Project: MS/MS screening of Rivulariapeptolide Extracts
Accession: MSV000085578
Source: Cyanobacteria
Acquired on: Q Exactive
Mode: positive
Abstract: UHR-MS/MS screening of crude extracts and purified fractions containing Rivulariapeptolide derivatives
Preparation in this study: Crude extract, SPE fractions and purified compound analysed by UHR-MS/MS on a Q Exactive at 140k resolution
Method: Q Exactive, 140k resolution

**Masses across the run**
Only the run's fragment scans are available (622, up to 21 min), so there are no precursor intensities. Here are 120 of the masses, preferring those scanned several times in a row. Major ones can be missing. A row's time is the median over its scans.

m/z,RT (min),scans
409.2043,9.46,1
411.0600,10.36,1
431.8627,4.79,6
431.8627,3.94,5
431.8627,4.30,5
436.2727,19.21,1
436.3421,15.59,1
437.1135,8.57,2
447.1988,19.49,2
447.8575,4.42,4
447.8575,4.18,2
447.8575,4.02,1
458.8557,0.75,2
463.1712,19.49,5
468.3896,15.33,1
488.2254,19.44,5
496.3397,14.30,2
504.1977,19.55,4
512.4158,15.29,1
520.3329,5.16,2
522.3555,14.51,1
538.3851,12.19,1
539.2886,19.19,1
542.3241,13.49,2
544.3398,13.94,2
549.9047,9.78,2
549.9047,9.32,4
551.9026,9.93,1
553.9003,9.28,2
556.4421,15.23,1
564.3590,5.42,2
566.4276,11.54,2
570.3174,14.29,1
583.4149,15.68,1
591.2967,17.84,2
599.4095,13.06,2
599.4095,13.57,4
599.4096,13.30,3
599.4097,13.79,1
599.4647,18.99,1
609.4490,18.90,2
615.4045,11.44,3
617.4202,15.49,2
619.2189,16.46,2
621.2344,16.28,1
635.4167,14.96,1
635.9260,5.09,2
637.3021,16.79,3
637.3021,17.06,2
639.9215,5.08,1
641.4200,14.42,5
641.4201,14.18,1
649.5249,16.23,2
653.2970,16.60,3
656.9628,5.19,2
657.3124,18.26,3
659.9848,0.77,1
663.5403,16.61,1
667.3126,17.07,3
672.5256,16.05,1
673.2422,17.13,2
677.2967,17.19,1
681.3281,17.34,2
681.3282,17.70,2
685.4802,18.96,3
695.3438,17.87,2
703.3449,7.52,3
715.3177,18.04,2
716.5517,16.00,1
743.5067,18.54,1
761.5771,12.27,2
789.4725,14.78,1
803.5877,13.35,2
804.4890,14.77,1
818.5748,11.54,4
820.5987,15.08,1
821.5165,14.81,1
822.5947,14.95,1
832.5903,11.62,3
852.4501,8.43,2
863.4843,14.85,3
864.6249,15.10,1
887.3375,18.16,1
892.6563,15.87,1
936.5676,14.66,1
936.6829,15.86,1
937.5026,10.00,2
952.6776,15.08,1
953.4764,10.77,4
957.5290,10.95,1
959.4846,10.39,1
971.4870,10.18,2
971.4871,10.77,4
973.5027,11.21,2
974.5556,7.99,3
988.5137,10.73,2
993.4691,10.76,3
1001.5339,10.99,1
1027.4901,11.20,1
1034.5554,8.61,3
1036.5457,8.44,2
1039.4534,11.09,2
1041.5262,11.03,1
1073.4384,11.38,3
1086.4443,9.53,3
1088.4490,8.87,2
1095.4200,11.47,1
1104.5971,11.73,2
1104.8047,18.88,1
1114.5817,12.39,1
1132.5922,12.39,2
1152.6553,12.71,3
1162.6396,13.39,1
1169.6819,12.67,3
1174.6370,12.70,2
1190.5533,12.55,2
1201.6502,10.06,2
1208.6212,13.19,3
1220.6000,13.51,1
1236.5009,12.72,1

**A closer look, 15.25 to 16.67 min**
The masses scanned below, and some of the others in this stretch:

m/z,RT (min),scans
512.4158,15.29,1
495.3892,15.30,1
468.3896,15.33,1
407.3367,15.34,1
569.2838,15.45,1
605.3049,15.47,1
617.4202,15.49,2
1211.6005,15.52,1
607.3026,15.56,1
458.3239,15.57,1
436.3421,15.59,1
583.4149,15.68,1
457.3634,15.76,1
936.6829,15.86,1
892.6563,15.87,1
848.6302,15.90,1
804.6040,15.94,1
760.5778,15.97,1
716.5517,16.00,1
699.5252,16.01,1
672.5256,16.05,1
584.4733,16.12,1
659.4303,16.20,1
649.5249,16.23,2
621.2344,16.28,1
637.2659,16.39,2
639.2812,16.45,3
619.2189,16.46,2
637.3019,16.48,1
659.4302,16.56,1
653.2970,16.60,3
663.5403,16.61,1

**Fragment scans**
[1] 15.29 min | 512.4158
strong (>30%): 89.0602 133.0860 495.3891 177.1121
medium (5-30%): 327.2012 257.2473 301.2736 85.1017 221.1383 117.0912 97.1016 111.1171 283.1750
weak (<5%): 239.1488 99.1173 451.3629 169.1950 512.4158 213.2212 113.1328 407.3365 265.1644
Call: Likely Dodecylheptaglycol, CCCCCCCCCCCCOCCOCCOCCOCCOCCOCCOCCO or a close isomer (C26H54O8, [M+NH4]+). Confidence 0.70. Class: Organooxygen compounds.
Assigned peaks:
- m/z 85.1017 C6H13+
- m/z 89.0602 C4H9O2+
- m/z 97.1016 C7H13+
- m/z 99.1173 C7H15+
- m/z 111.1171 C8H15+
- m/z 117.0912 C6H13O2+
- m/z 133.0860 C6H13O3+
- m/z 177.1121 C8H17O4+
- m/z 221.1383 C10H21O5+
- m/z 239.1488 C10H23O6+
- m/z 257.2473 C16H33O2+
- m/z 283.1750 C12H27O7+
- m/z 327.2012 C14H31O8+
- m/z 495.3891 C26H55O8+ (NH3 lost)
- m/z 512.4158 precursor

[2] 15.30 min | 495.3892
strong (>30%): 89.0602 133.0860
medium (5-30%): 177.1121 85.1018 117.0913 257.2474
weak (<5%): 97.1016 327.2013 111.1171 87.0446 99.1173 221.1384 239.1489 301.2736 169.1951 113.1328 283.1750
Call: Elutes with scan 1, and together they fit one molecule, C26H54O8, as [M+NH4]+ there and [M+H]+ here. So this ion is probably C26H55O8+.
Assigned peaks:
- m/z 85.1018 C6H13+
- m/z 89.0602 C4H9O2+
- m/z 97.1016 C7H13+
- m/z 111.1171 C8H15+
- m/z 117.0913 C6H13O2+
- m/z 133.0860 C6H13O3+
- m/z 177.1121 C8H17O4+
- m/z 257.2474 C16H33O2+
- m/z 327.2013 C14H31O8+

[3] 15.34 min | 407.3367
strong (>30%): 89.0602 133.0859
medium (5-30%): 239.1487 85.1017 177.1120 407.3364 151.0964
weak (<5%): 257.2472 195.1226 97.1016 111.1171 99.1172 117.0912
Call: [M+H]+ of Laureth-5 (C22H46O6); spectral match. CCCCCCCCCCCCOCCOCCOCCOCCOCCO The spectrum does not place double bonds or branches. (Organic oxygen compounds / Organooxygen compounds).
Assigned peaks:
- m/z 85.1017 C6H13+
- m/z 97.1016 C7H13+
- m/z 99.1172 C7H15+
- m/z 111.1171 C8H15+
- m/z 117.0912 C6H13O2+
- m/z 151.0964 C6H15O4+
- m/z 195.1226 C8H19O5+
- m/z 239.1487 C10H23O6+
- m/z 407.3364 precursor

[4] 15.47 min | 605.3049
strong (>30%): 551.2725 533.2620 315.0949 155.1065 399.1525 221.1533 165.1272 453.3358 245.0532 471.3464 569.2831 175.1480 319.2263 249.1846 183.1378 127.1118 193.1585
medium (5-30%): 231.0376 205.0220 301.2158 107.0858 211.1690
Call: Likely formula C30H53BrO7 ([M+H]+, ion C30H54BrO7+). Confidence 0.94. Class: Prenol lipids.
Chance of each structure for C30H53BrO7 [M+H]+:
- CC1(O)CCC(Br)C(C)(C)OC1CCC(C)(O)C1CCC2OC3(C)CCC(O)C(C)(C)OC3CCC2(C)O1 (0.11)
- Thyrsiferol, CC(C)(O)C1CCC(C)(C(O)CCC(C)(O)C2CCC3OC(C4(C)CCC(Br)C(C)(C)O4)CCC3(C)O2)O1 (0.07)
- none of these (0.82)
Assigned peaks:
- m/z 107.0858 C8H11+
- m/z 127.1118 C8H15O+
- m/z 155.1065 C9H15O2+
- m/z 165.1272 C11H17O+
- m/z 175.1480 C13H19+
- m/z 183.1378 C11H19O2+
- m/z 193.1585 C13H21O+
- m/z 205.0220 C8H14BrO+
- m/z 211.1690 C13H23O2+
- m/z 221.1533 C14H21O2+
- m/z 231.0376 C10H16BrO+
- m/z 245.0532 C11H18BrO+
- m/z 249.1846 C16H25O2+
- m/z 301.2158 C20H29O2+
- m/z 315.0949 C15H24BrO2+
- m/z 319.2263 C20H31O3+
- m/z 399.1525 C20H32BrO3+
- m/z 453.3358 C30H45O3+
- m/z 471.3464 C30H47O4+
- m/z 533.2620 C30H46BrO3+
- m/z 551.2725 C30H48BrO4+ (3 H2O lost)
- m/z 569.2831 C30H50BrO5+ (2 H2O lost)

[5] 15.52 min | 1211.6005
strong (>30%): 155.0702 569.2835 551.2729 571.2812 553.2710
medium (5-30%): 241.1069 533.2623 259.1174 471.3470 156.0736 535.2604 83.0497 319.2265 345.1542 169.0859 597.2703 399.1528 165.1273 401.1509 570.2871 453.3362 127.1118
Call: By mass alone: 165.1273 C11H17O+, 155.0702 C8H11O3+, 127.1118 C8H15O+.

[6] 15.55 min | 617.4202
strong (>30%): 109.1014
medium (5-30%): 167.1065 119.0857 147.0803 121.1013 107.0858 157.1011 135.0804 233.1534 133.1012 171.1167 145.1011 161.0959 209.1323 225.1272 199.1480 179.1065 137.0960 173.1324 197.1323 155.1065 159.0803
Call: Likely formula C40H56O5 ([M+H]+, ion C40H57O5+). Confidence 0.95. Class: Prenol lipids.
Chance of each structure for C40H56O5 [M+H]+:
- Fucoxanthinol, CC(C=C=C1C(C)(C)CC(O)CC1(C)O)=CC=CC(C)=CC=CC=C(C)C=CC=C(C)C(=O)CC12OC1(C)CC(O)CC2(C)C (0.44)
- Allenicmytiloxanthin, CC(C=C=C1C(C)(C)CC(O)CC1(C)O)=CC=CC(C)=CC=CC=C(C)C=CC=C(C)C(O)=CC(=O)C1(C)CC(O)CC1(C)C (0.05)
- CC(C=CC=C(C)C=CC12OC1(C)CC(O)CC2(C)C)=CC=CC=C(C)C=CC=C(C=C=C1C(C)(C)CC(O)CC1(C)O)CO (0.05)
- none of these (0.46)
Assigned peaks:
- m/z 107.0858 C8H11+
- m/z 109.1014 C8H13+
- m/z 119.0857 C9H11+
- m/z 121.1013 C9H13+
- m/z 133.1012 C10H13+
- m/z 135.0804 C9H11O+
- m/z 137.0960 C9H13O+
- m/z 145.1011 C11H13+
- m/z 147.0803 C10H11O+
- m/z 155.1065 C9H15O2+
- m/z 157.1011 C12H13+
- m/z 159.0803 C11H11O+
- m/z 161.0959 C11H13O+
- m/z 167.1065 C10H15O2+
- m/z 171.1167 C13H15+
- m/z 173.1324 C13H17+
- m/z 179.1065 C11H15O2+
- m/z 197.1323 C15H17+
- m/z 199.1480 C15H19+
- m/z 209.1323 C16H17+
- m/z 225.1272 C16H17O+
- m/z 233.1534 C15H21O2+

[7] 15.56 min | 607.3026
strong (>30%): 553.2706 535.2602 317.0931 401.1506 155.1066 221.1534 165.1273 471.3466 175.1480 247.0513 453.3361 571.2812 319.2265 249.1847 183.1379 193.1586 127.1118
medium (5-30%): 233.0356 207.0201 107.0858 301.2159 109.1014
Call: Ranked ion formulas (unconfirmed): C32H48O9P+, score 0.20. Losses from the precursor: 2 H2O to 571.2812, 3 H2O to 553.2706. By mass alone: 165.1273 C11H17O+, 155.1066 C9H15O2+, 127.1118 C8H15O+, 109.1014 C8H13+, 107.0858 C8H11+.

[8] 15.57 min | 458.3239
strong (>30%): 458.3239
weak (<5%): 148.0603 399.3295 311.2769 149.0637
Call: Likely formula C26H45NO4 ([M+Na]+, ion C26H45NNaO4+). Another ion of the same compound would help confirm this. Confidence 0.75.
Assigned peaks:
- m/z 148.0603 C5H10NO4+
- m/z 458.3239 precursor

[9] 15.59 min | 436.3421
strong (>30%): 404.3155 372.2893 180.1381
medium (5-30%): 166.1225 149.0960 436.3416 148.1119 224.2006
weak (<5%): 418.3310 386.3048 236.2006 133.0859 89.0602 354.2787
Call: Appears at about the same time as scan 8, and together they fit one molecule, C26H45NO4, as [M+Na]+ there and [M+H]+ here. So this ion is probably C26H46NO4+.
Assigned peaks:
- m/z 148.1119 C10H14N+
- m/z 149.0960 C10H13O+
- m/z 166.1225 C10H16NO+
- m/z 180.1381 C11H18NO+
- m/z 224.2006 C14H26NO+
- m/z 372.2893 C24H38NO2+
- m/z 386.3048 C25H40NO2+
- m/z 404.3155 C25H42NO3+ (CH4O lost)
- m/z 418.3310 C26H44NO3+ (H2O lost)
- m/z 436.3416 precursor

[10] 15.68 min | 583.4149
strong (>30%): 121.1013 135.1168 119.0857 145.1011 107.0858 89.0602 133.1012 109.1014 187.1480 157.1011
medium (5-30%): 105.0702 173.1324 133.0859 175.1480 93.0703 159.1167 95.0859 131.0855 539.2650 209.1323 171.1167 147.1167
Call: Likely formula C40H54O3 ([M+H]+, ion C40H55O3+). Confidence 0.80. Class: Prenol lipids.
Assigned peaks:
- m/z 93.0703 C7H9+
- m/z 95.0859 C7H11+
- m/z 105.0702 C8H9+
- m/z 107.0858 C8H11+
- m/z 109.1014 C8H13+
- m/z 119.0857 C9H11+
- m/z 121.1013 C9H13+
- m/z 131.0855 C10H11+
- m/z 133.1012 C10H13+
- m/z 135.1168 C10H15+
- m/z 145.1011 C11H13+
- m/z 147.1167 C11H15+
- m/z 157.1011 C12H13+
- m/z 159.1167 C12H15+
- m/z 171.1167 C13H15+
- m/z 173.1324 C13H17+
- m/z 175.1480 C13H19+
- m/z 187.1480 C14H19+
- m/z 209.1323 C16H17+

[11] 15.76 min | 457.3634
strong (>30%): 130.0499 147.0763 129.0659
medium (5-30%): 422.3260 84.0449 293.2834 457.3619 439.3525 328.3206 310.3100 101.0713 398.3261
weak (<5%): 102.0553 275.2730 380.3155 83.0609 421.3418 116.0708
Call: Likely formula C25H48N2O5 ([M+H]+, ion C25H49N2O5+). Confidence 0.99. Class: Carboxylic acids and derivatives.
Chance of each structure for C25H48N2O5 [M+H]+:
- CCCCCCCCCCCCCCCCCC(O)CC(=O)NC(CCC(N)=O)C(=O)O (in silico) (0.20)
- none of these (0.80)
Assigned peaks:
- m/z 84.0449 C4H6NO+
- m/z 101.0713 C4H9N2O+
- m/z 102.0553 C4H8NO2+
- m/z 129.0659 C5H9N2O2+
- m/z 130.0499 C5H8NO3+
- m/z 147.0763 C5H11N2O3+
- m/z 293.2834 C20H37O+
- m/z 310.3100 C20H40NO+
- m/z 328.3206 C20H42NO2+
- m/z 398.3261 C23H44NO4+ (C2H5NO lost)
- m/z 422.3260 C25H44NO4+ (H2O + NH3 lost)
- m/z 439.3525 C25H47N2O4+ (H2O lost)
- m/z 457.3619 precursor

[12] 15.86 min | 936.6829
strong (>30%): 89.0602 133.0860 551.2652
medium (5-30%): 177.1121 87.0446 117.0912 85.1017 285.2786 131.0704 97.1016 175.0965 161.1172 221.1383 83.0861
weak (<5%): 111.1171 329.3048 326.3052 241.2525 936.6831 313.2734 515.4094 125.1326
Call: [M+NH4]+ of C46H94O17; a weak lead is CCCCCCCCCCCCCCOCCOCCOCCOCCOCCOCCOCCOCCOCCOCCOCCOCCOCCOCCOCCOCCO or something close to it. Confidence 0.52. Class: Organooxygen compounds.
Chance of each structure for C46H94O17 [M+NH4]+:
- CCCCCCCCCCCCCCOCCOCCOCCOCCOCCOCCOCCOCCOCCOCCOCCOCCOCCOCCOCCOCCO (0.41)
- none of these (0.59)
Assigned peaks:
- m/z 83.0861 C6H11+
- m/z 85.1017 C6H13+
- m/z 87.0446 C4H7O2+
- m/z 89.0602 C4H9O2+
- m/z 97.1016 C7H13+
- m/z 111.1171 C8H15+
- m/z 117.0912 C6H13O2+
- m/z 131.0704 C6H11O3+
- m/z 133.0860 C6H13O3+
- m/z 161.1172 C8H17O3+
- m/z 175.0965 C8H15O4+
- m/z 177.1121 C8H17O4+
- m/z 221.1383 C10H21O5+
- m/z 285.2786 C18H37O2+
- m/z 936.6831 precursor

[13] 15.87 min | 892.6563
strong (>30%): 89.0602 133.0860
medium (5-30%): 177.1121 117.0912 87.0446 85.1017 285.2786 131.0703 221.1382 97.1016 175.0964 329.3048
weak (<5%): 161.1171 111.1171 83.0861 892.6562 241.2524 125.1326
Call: [M+NH4]+ of C44H90O16; a weak lead is CCCCCCCCCCCCCCOCCOCCOCCOCCOCCOCCOCCOCCOCCOCCOCCOCCOCCOCCOCCO or something close to it. Confidence 0.52.
Chance of each structure for C44H90O16 [M+NH4]+:
- CCCCCCCCCCCCCCOCCOCCOCCOCCOCCOCCOCCOCCOCCOCCOCCOCCOCCOCCOCCO (0.33)
- none of these (0.67)
Assigned peaks:
- m/z 83.0861 C6H11+
- m/z 85.1017 C6H13+
- m/z 87.0446 C4H7O2+
- m/z 89.0602 C4H9O2+
- m/z 97.1016 C7H13+
- m/z 111.1171 C8H15+
- m/z 117.0912 C6H13O2+
- m/z 131.0703 C6H11O3+
- m/z 133.0860 C6H13O3+
- m/z 161.1171 C8H17O3+
- m/z 175.0964 C8H15O4+
- m/z 177.1121 C8H17O4+
- m/z 221.1382 C10H21O5+
- m/z 285.2786 C18H37O2+
- m/z 329.3048 C20H41O3+
- m/z 892.6562 precursor

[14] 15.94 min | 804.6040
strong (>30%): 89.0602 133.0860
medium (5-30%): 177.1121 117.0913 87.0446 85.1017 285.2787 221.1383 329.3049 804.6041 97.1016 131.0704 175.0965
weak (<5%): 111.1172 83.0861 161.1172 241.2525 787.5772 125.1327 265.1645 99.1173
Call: Likely formula C40H82O14 ([M+NH4]+, ion C40H86NO14+). Confidence 0.93. Class: Organooxygen compounds.
Chance of each structure for C40H82O14 [M+NH4]+:
- CCCCCCCCCCCCCCOCCOCCOCCOCCOCCOCCOCCOCCOCCOCCOCCOCCOCCO (0.49)
- none of these (0.51)
Assigned peaks:
- m/z 83.0861 C6H11+
- m/z 85.1017 C6H13+
- m/z 87.0446 C4H7O2+
- m/z 89.0602 C4H9O2+
- m/z 97.1016 C7H13+
- m/z 111.1172 C8H15+
- m/z 117.0913 C6H13O2+
- m/z 131.0704 C6H11O3+
- m/z 133.0860 C6H13O3+
- m/z 161.1172 C8H17O3+
- m/z 175.0965 C8H15O4+
- m/z 177.1121 C8H17O4+
- m/z 221.1383 C10H21O5+
- m/z 285.2787 C18H37O2+
- m/z 329.3049 C20H41O3+
- m/z 804.6041 precursor

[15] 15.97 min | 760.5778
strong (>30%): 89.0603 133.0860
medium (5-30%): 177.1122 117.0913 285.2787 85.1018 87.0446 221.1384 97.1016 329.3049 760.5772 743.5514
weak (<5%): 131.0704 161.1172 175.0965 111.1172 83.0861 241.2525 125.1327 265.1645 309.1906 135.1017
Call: Likely formula C38H78O13 ([M+NH4]+, ion C38H82NO13+). Confidence 0.97. Class: Organooxygen compounds.
Assigned peaks:
- m/z 85.1018 C6H13+
- m/z 87.0446 C4H7O2+
- m/z 89.0603 C4H9O2+
- m/z 97.1016 C7H13+
- m/z 111.1172 C8H15+
- m/z 117.0913 C6H13O2+
- m/z 131.0704 C6H11O3+
- m/z 133.0860 C6H13O3+
- m/z 161.1172 C8H17O3+
- m/z 175.0965 C8H15O4+
- m/z 177.1122 C8H17O4+
- m/z 221.1384 C10H21O5+
- m/z 285.2787 C18H37O2+
- m/z 329.3049 C20H41O3+
- m/z 743.5514 C38H79O13+ (NH3 lost)
- m/z 760.5772 precursor

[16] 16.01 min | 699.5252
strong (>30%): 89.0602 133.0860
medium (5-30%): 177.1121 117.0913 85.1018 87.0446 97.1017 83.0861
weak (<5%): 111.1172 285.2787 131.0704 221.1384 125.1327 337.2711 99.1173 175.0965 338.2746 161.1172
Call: [M+H]+ of C36H74O12; a weak lead is CCCCCCCCCCCCCCOCCOCCOCCOCCOCCOCCOCCOCCOCCOCCOCCO or something close to it. Confidence 0.58. Class: Organooxygen compounds.
Assigned peaks:
- m/z 83.0861 C6H11+
- m/z 85.1018 C6H13+
- m/z 87.0446 C4H7O2+
- m/z 89.0602 C4H9O2+
- m/z 97.1017 C7H13+
- m/z 111.1172 C8H15+
- m/z 117.0913 C6H13O2+
- m/z 131.0704 C6H11O3+
- m/z 133.0860 C6H13O3+
- m/z 177.1121 C8H17O4+
- m/z 285.2787 C18H37O2+

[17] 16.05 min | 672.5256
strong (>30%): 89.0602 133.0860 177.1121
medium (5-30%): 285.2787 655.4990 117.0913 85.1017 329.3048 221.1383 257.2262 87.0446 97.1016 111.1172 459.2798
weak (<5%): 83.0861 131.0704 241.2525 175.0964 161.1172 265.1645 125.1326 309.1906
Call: Likely formula C34H70O11 ([M+NH4]+, ion C34H74NO11+). Confidence 0.89. Class: Organooxygen compounds.
Chance of each structure for C34H70O11 [M+NH4]+:
- CCCCCCCCCCCCCCOCCOCCOCCOCCOCCOCCOCCOCCOCCOCCO (0.28)
- CCCCCCCCCCCCC(C)OCCOCCOCCOCCOCCOCCOCCOCCOCCOCCO (in silico) (0.05)
- none of these (0.67)
Assigned peaks:
- m/z 83.0861 C6H11+
- m/z 85.1017 C6H13+
- m/z 87.0446 C4H7O2+
- m/z 89.0602 C4H9O2+
- m/z 97.1016 C7H13+
- m/z 111.1172 C8H15+
- m/z 117.0913 C6H13O2+
- m/z 131.0704 C6H11O3+
- m/z 133.0860 C6H13O3+
- m/z 177.1121 C8H17O4+
- m/z 221.1383 C10H21O5+
- m/z 241.2525 C16H33O+
- m/z 257.2262 C19H29+
- m/z 285.2787 C18H37O2+
- m/z 329.3048 C20H41O3+
- m/z 459.2798 C20H43O11+
- m/z 655.4990 C34H71O11+ (NH3 lost)

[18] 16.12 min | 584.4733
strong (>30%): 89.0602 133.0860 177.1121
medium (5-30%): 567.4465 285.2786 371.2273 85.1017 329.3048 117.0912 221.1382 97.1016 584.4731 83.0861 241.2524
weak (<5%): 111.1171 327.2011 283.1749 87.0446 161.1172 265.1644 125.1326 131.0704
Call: [M+NH4]+ of C30H62O9; a weak lead is CCCCCCCCCCCCCCOCCOCCOCCOCCOCCOCCOCCOCCO or something close to it. Confidence 0.65. Class: Organooxygen compounds.
Assigned peaks:
- m/z 83.0861 C6H11+
- m/z 85.1017 C6H13+
- m/z 89.0602 C4H9O2+
- m/z 97.1016 C7H13+
- m/z 111.1171 C8H15+
- m/z 117.0912 C6H13O2+
- m/z 133.0860 C6H13O3+
- m/z 177.1121 C8H17O4+
- m/z 221.1382 C10H21O5+
- m/z 241.2524 C16H33O+
- m/z 285.2786 C18H37O2+
- m/z 327.2011 C14H31O8+
- m/z 371.2273 C16H35O9+
- m/z 567.4465 C30H63O9+ (NH3 lost)
- m/z 584.4731 precursor

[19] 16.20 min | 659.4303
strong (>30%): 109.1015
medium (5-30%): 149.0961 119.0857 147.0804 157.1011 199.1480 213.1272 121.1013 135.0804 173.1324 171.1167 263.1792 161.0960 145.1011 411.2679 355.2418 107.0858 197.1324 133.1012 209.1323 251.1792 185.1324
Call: Putatively Fucoxanthin (C42H58O6, [M+H]+): CC(=O)OC1CC(C)(C)C(=C=CC(C)=CC=CC(C)=CC=CC=C(C)C=CC=C(C)C(=O)CC23OC2(C)CC(O)CC3(C)C)C(C)(O)C1. (Lipids and lipid-like molecules / Prenol lipids).
Assigned peaks:
- m/z 107.0858 C8H11+
- m/z 109.1015 C8H13+
- m/z 119.0857 C9H11+
- m/z 121.1013 C9H13+
- m/z 133.1012 C10H13+
- m/z 135.0804 C9H11O+
- m/z 145.1011 C11H13+
- m/z 147.0804 C10H11O+
- m/z 149.0961 C10H13O+
- m/z 157.1011 C12H13+
- m/z 161.0960 C11H13O+
- m/z 171.1167 C13H15+
- m/z 173.1324 C13H17+
- m/z 185.1324 C14H17+
- m/z 197.1324 C15H17+
- m/z 199.1480 C15H19+
- m/z 209.1323 C16H17+
- m/z 213.1272 C15H17O+
- m/z 251.1792 C19H23+
- m/z 263.1792 C20H23+
- m/z 355.2418 C27H31+
- m/z 411.2679 C30H35O+

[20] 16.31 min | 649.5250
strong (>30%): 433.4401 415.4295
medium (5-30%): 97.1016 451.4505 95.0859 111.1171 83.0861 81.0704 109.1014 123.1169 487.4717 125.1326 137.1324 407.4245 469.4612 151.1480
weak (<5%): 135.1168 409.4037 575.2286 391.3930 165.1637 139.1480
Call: Ion formula C36H73O9+; adduct and structure open.

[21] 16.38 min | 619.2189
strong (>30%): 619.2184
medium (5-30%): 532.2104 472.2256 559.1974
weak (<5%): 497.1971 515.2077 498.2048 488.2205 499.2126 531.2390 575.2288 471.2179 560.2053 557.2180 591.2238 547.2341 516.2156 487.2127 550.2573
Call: Best ion formula, uncertain: C35H31N4O7+. Confidence 0.51.
Assigned peaks:
- m/z 472.2256 C31H28N4O+•
- m/z 488.2205 C31H28N4O2+•
- m/z 531.2390 C33H31N4O3+ (C2O4 lost)
- m/z 532.2104 C32H28N4O4+•
- m/z 547.2341 C33H31N4O4+ (C2O3 lost)
- m/z 557.2180 C34H29N4O4+ (CH2O3 lost)
- m/z 559.1974 C33H27N4O5+ (C2H4O2 lost)
- m/z 575.2288 C34H31N4O5+ (CO2 lost)
- m/z 591.2238 C34H31N4O6+ (CO lost)
- m/z 619.2184 precursor

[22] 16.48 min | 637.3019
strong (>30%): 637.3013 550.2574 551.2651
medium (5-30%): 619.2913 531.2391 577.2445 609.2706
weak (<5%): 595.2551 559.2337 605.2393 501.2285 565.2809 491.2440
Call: Likely formula C37H40N4O6 ([M+H]+, ion C37H41N4O6+). Confidence 0.85. Class: Tetrapyrroles and derivatives.
Assigned peaks:
- m/z 531.2391 C33H31N4O3+
- m/z 550.2574 C33H34N4O4+•
- m/z 551.2651 C33H35N4O4+ (C4H6O2 lost)
- m/z 559.2337 C34H31N4O4+
- m/z 577.2445 C34H33N4O5+ (C3H8O lost)
- m/z 595.2551 C34H35N4O6+ (C3H6 lost)
- m/z 609.2706 C35H37N4O6+ (C2H4 lost)
- m/z 619.2913 C37H39N4O5+ (H2O lost)
- m/z 637.3013 precursor

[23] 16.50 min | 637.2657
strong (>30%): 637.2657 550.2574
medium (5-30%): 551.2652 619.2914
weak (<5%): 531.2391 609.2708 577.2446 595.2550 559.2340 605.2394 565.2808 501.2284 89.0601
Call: Ranked ion formulas (unconfirmed): C35H41O11+, score 0.14. Losses from the precursor: C3H2O3 to 551.2652.

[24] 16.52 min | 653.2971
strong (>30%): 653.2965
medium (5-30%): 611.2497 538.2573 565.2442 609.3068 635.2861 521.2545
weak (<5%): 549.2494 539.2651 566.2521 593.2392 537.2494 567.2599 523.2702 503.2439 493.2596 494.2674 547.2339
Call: Likely formula C37H40N4O7 ([M+H]+, ion C37H41N4O7+). Confidence 0.81.
Assigned peaks:
- m/z 521.2545 C32H33N4O3+
- m/z 537.2494 C32H33N4O4+
- m/z 538.2573 C32H34N4O4+•
- m/z 539.2651 C32H35N4O4+
- m/z 549.2494 C33H33N4O4+
- m/z 565.2442 C33H33N4O5+ (C4H8O2 lost)
- m/z 566.2521 C33H34N4O5+•
- m/z 567.2599 C33H35N4O5+ (C4H6O2 lost)
- m/z 593.2392 C34H33N4O6+ (C3H8O lost)
- m/z 609.3068 C36H41N4O5+ (CO2 lost)
- m/z 611.2497 C34H35N4O7+ (C3H6 lost)
- m/z 635.2861 C37H39N4O6+ (H2O lost)
- m/z 653.2965 precursor

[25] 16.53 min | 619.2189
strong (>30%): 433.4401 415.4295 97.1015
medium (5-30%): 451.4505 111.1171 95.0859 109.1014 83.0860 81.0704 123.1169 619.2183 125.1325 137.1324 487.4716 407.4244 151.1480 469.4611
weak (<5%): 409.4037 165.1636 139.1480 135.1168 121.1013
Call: By mass alone: 151.1480 C11H19+, 137.1324 C10H17+, 125.1325 C9H17+, 123.1169 C9H15+, 111.1171 C8H15+, 109.1014 C8H13+, 97.1015 C7H13+, 95.0859 C7H11+, 83.0860 C6H11+, 81.0704 C6H9+.

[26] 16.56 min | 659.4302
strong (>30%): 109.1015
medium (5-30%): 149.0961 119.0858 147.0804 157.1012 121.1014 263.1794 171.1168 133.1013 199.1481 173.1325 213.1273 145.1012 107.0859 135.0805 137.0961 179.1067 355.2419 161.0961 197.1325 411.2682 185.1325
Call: Neutral formula C42H58O6 ([M+H]+); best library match Fucoxanthin, SMILES C12(C)CC(O)CC(C)(C)C1(CC(=O)C(C)=CC=CC(C)=CC=CC=C(C)C=CC=C(C)C=C=C1C(C)(C)CC(OC(C)=O)CC1(C)O)O2. Belongs to Prenol lipids.
Assigned peaks:
- m/z 107.0859 C8H11+
- m/z 109.1015 C8H13+
- m/z 119.0858 C9H11+
- m/z 121.1014 C9H13+
- m/z 133.1013 C10H13+
- m/z 135.0805 C9H11O+
- m/z 137.0961 C9H13O+
- m/z 145.1012 C11H13+
- m/z 147.0804 C10H11O+
- m/z 149.0961 C10H13O+
- m/z 157.1012 C12H13+
- m/z 161.0961 C11H13O+
- m/z 171.1168 C13H15+
- m/z 173.1325 C13H17+
- m/z 179.1067 C11H15O2+
- m/z 185.1325 C14H17+
- m/z 197.1325 C15H17+
- m/z 199.1481 C15H19+
- m/z 213.1273 C15H17O+
- m/z 263.1794 C20H23+
- m/z 355.2419 C27H31+
- m/z 411.2682 C30H35O+

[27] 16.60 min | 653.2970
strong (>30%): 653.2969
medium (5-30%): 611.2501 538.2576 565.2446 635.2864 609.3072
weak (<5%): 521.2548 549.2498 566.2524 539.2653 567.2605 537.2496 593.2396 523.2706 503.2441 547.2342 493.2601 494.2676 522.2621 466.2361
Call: Likely formula C37H40N4O7 ([M+H]+, ion C37H41N4O7+). Confidence 0.81.
Assigned peaks:
- m/z 521.2548 C32H33N4O3+
- m/z 537.2496 C32H33N4O4+
- m/z 539.2653 C32H35N4O4+
- m/z 549.2498 C33H33N4O4+
- m/z 565.2446 C33H33N4O5+ (C4H8O2 lost)
- m/z 567.2605 C33H35N4O5+ (C4H6O2 lost)
- m/z 593.2396 C34H33N4O6+ (C3H8O lost)
- m/z 609.3072 C36H41N4O5+ (CO2 lost)
- m/z 611.2501 C34H35N4O7+ (C3H6 lost)
- m/z 635.2864 C37H39N4O6+ (H2O lost)
- m/z 653.2969 precursor

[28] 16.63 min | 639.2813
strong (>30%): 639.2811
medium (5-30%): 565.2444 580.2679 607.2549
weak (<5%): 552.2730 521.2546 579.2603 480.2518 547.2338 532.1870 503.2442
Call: Best ion formula, uncertain: C36H39N4O7+. Confidence 0.61.
Assigned peaks:
- m/z 547.2338 C33H31N4O4+ (C3H8O3 lost)
- m/z 552.2730 C33H36N4O4+•
- m/z 565.2444 C33H33N4O5+ (C3H6O2 lost)
- m/z 579.2603 C34H35N4O5+ (C2H4O2 lost)
- m/z 580.2679 C34H36N4O5+•
- m/z 607.2549 C35H35N4O6+ (CH4O lost)
- m/z 639.2811 precursor

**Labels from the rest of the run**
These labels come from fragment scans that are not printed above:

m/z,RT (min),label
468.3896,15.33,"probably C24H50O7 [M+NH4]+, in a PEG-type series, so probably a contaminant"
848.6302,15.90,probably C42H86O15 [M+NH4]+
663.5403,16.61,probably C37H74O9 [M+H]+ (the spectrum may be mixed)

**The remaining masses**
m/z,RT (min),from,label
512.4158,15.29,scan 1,"likely Dodecylheptaglycol or an isomer, C26H54O8 [M+NH4]+, usually a lab contaminant"
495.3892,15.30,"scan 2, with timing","probably [M+H]+ of the molecule that gives 512.4158 (likely Dodecylheptaglycol or an isomer), usually a lab contaminant"
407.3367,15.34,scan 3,"putatively Laureth-5 or an isomer, C22H46O6 [M+H]+, usually a lab contaminant"
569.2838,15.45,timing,probably [M+H-2H2O]+ of the molecule that gives 605.3049 (C30H53BrO7)
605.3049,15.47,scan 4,probably C30H53BrO7 [M+H]+
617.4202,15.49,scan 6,probably C40H56O5 [M+H]+
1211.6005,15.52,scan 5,no label
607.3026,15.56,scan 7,no label
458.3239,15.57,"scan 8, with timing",probably [M+Na]+ of the molecule that gives 436.3421 (C26H45NO4)
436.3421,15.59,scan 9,probably C26H45NO4 [M+H]+
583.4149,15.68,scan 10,probably C40H54O3 [M+H]+
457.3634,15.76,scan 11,probably C25H48N2O5 [M+H]+
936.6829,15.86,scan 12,"tentatively CCCCCCCCCCCCCCOCCOCCOCCOCCOCCOCCOCCOCCOCCOCCOCCOCCOCCOCCOCCOCCO or an isomer, C46H94O17 [M+NH4]+, usually a lab contaminant"
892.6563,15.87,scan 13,"tentatively CCCCCCCCCCCCCCOCCOCCOCCOCCOCCOCCOCCOCCOCCOCCOCCOCCOCCOCCOCCO or an isomer, C44H90O16 [M+NH4]+, usually a lab contaminant"
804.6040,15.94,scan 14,probably C40H82O14 [M+NH4]+
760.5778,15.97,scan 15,probably C38H78O13 [M+NH4]+
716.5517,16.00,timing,"probably [M+NH4]+ of the molecule that gives 699.5252 (C36H74O12), usually a lab contaminant"
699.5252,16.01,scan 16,"tentatively CCCCCCCCCCCCCCOCCOCCOCCOCCOCCOCCOCCOCCOCCOCCOCCO or an isomer, C36H74O12 [M+H]+, usually a lab contaminant"
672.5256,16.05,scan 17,probably C34H70O11 [M+NH4]+
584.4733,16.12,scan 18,"tentatively CCCCCCCCCCCCCCOCCOCCOCCOCCOCCOCCOCCOCCO or an isomer, C30H62O9 [M+NH4]+, usually a lab contaminant"
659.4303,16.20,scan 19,"putatively Fucoxanthin, C42H58O6 [M+H]+"
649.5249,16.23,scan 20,probably C36H73O9+
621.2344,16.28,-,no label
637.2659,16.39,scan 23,no label
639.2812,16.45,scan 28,tentatively C36H39N4O7+
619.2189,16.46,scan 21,tentatively C35H31N4O7+
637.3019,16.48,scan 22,probably C37H40N4O6 [M+H]+
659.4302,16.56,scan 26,"putatively Fucoxanthin, C42H58O6 [M+H]+"
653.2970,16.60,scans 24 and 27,probably C37H40N4O7 [M+H]+

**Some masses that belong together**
- At 15.29 min, 2 masses probably come from one molecule, likely Dodecylheptaglycol or an isomer (C26H54O8), usually a lab contaminant: 512.4158 [M+NH4]+ and 495.3892 [M+H]+.
- At 15.47 min, 2 masses probably come from one molecule, C30H53BrO7: 605.3049 [M+H]+ and 569.2838 [M+H-2H2O]+.
- At 15.59 min, 2 masses probably come from one molecule, C26H45NO4: 436.3421 [M+H]+ and 458.3239 [M+Na]+.
- At 16.01 min, 2 masses probably come from one molecule, tentatively CCCCCCCCCCCCCCOCCOCCOCCOCCOCCOCCOCCOCCOCCOCCOCCO or an isomer (C36H74O12), usually a lab contaminant: 699.5252 [M+H]+ and 716.5517 [M+NH4]+.